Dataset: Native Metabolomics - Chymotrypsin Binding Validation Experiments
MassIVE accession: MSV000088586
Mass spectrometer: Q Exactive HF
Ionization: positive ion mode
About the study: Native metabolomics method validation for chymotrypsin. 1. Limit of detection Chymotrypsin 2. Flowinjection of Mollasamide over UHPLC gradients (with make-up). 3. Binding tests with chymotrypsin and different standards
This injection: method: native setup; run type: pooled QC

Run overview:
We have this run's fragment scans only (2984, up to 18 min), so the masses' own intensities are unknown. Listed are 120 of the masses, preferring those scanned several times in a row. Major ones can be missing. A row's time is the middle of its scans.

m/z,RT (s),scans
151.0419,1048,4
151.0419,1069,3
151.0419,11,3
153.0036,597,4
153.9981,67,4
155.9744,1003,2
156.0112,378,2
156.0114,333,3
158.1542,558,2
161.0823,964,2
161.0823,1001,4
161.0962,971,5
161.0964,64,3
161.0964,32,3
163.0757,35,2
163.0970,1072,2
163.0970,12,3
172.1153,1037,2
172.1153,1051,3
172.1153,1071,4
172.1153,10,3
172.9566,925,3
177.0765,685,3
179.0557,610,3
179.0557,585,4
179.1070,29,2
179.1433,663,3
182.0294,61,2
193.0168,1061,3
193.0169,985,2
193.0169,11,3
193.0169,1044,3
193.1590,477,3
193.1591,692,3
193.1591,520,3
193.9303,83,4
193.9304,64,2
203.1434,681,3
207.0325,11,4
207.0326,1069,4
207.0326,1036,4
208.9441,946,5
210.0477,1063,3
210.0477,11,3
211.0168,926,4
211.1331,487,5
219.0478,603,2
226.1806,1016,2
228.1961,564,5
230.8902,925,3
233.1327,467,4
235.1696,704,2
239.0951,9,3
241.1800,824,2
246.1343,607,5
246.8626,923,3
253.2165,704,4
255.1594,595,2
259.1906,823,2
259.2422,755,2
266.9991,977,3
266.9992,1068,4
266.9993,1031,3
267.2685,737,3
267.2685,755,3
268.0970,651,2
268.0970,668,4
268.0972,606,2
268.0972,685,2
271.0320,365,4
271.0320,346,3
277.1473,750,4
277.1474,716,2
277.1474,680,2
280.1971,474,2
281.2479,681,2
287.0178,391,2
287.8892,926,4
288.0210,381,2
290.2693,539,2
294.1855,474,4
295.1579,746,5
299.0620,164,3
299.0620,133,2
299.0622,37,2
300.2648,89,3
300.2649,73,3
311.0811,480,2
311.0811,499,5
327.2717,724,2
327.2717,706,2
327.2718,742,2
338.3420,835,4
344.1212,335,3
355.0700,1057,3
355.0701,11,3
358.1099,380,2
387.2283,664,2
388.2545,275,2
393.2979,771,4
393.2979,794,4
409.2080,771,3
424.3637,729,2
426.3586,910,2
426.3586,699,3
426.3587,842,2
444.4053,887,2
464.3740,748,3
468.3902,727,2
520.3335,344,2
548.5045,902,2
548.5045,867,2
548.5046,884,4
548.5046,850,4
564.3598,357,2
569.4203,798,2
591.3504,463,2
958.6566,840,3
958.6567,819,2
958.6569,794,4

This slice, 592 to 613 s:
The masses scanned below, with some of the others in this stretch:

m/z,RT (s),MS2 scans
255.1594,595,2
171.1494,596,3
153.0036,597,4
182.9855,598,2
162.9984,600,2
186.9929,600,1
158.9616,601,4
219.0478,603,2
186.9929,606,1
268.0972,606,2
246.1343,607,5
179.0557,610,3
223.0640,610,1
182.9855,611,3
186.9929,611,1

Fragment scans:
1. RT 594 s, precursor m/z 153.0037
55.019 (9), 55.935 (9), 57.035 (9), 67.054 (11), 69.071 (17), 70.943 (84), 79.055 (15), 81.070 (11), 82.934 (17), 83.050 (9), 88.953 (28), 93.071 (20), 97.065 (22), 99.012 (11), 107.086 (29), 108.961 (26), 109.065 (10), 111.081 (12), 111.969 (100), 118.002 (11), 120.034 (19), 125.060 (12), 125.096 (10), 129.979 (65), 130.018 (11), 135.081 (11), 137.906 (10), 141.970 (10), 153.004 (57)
No confident match or formula.

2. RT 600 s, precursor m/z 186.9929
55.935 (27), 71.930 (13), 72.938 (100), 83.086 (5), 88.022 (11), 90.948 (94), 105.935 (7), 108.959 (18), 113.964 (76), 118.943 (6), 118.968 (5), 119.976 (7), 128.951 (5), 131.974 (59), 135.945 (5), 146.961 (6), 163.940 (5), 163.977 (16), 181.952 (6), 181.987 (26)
Likely inorganic or metal-containing ion. (p = 0.80)

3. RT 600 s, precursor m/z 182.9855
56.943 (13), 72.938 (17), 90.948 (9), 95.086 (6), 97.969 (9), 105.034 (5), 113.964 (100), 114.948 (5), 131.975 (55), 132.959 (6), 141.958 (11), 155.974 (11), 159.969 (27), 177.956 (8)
Likely inorganic or metal-containing ion. (p = 0.80)

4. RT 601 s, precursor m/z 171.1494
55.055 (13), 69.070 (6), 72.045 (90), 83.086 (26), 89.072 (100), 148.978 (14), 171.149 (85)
C9H19N2O+; most likely C9H18N2O as [M+H]+. No structure assigned. (p = 0.89).
Structure candidates for C9H18N2O [M+H]+, most likely first:
  24% 3-Cyclohexyl-1,1-dimethylurea, CN(C)C(=O)NC1CCCCC1
  76% none of these
Peak assignments:
  171.149: precursor
  89.072: C3H9N2O+
  83.086: C6H11+
  72.045: C3H6NO+
  69.070: C5H9+
  55.055: C4H7+

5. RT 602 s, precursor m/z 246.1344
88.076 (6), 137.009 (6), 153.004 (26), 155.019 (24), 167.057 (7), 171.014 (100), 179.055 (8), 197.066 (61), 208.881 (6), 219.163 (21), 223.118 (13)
Small ions: 88.076 C4H10NO+.

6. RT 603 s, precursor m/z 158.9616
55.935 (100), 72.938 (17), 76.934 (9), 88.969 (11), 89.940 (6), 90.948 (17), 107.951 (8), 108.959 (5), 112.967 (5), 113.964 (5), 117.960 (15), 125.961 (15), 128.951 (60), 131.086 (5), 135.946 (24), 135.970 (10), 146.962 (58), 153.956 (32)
Likely salt cluster ion. (p = 0.80)

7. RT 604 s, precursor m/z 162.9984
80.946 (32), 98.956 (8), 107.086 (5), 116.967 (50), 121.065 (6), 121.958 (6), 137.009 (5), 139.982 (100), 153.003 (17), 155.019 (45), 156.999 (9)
Likely inorganic or metal-containing ion. (p = 0.80)

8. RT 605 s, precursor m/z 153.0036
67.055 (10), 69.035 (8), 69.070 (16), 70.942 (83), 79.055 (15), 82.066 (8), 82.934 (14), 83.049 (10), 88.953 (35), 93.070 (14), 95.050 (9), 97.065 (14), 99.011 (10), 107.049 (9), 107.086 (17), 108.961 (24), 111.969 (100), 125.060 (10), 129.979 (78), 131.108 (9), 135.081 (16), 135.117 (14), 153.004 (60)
No annotation.

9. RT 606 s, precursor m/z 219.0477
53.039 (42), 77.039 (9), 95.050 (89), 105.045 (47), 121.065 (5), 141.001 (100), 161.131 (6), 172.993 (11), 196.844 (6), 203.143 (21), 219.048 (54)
[M+H]+ of C12H10O2S, probably Diphenylsulfone, O=S(=O)(c1ccccc1)c1ccccc1. (p = 0.89). Class: Benzene and substituted derivatives.
Structure candidates for C12H10O2S [M+H]+, most likely first:
  89% Diphenylsulfone, O=S(=O)(c1ccccc1)c1ccccc1
  11% none of these
Peak assignments:
  219.048: precursor
  141.001: C6H5O2S+ (piece *S(=O)(=O)c1ccccc1)
  121.065: C8H9O+
  95.050: C6H7O+
  77.039: C6H5+ phenyl
  53.039: C4H5+

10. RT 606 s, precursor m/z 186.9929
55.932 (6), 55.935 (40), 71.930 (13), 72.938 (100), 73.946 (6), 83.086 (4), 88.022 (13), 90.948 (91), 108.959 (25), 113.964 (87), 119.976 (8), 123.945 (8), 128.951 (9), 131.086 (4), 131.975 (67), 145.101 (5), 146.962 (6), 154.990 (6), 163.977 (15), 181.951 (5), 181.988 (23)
Likely inorganic or metal-containing ion. (p = 0.80)

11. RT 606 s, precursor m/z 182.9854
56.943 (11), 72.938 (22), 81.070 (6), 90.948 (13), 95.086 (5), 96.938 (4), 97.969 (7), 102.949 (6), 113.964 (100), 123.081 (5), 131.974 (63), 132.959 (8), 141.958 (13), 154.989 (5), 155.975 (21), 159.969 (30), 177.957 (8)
Likely inorganic or metal-containing ion. (p = 0.80)

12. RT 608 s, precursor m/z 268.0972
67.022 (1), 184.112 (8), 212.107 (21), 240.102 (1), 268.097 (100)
Composition C16H14NO3+; not identified further. (p = 1.00). Class: Coumarins and derivatives.
Peak assignments:
  268.097: precursor
  212.107: C14H14NO+
  184.112: C13H14N+

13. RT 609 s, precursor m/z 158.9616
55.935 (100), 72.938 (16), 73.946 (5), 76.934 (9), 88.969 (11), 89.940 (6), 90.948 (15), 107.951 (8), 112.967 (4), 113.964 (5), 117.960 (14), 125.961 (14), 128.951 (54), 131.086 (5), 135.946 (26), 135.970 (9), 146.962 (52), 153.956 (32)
Likely salt cluster ion. (p = 0.80)

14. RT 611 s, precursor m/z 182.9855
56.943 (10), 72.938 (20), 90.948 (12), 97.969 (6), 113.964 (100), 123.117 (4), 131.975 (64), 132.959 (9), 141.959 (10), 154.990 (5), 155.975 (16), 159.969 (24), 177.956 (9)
Likely inorganic or metal-containing ion. (p = 0.80)

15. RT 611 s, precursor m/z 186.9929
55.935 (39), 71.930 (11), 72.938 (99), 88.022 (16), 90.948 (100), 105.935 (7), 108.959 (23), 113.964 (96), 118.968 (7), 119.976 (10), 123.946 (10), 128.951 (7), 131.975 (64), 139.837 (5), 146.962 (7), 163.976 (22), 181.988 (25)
Likely inorganic or metal-containing ion. (p = 0.80)

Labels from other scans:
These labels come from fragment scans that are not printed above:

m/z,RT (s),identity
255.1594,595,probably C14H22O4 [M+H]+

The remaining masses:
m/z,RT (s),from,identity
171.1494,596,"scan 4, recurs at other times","probably C9H18N2O [M+H]+ (perhaps background, or a peak's tail)"
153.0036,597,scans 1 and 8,no label
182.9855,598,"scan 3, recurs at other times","probably an inorganic or metal-containing ion (perhaps background, or a peak's tail)"
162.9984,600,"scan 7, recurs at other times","probably an inorganic or metal-containing ion (perhaps background, or a peak's tail)"
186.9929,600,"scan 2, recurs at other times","probably an inorganic or metal-containing ion (perhaps background, or a peak's tail)"
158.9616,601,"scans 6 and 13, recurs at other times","probably a salt cluster ion (perhaps background, or a peak's tail)"
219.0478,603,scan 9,"likely Diphenylsulfone, C12H10O2S [M+H]+, usually a lab contaminant"
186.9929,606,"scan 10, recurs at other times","probably an inorganic or metal-containing ion (perhaps background, or a peak's tail)"
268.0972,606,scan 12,C16H14NO3+
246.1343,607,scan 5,no label
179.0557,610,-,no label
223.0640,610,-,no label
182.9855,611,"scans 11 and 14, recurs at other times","probably an inorganic or metal-containing ion (perhaps background, or a peak's tail)"
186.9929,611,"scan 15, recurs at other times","probably an inorganic or metal-containing ion (perhaps background, or a peak's tail)"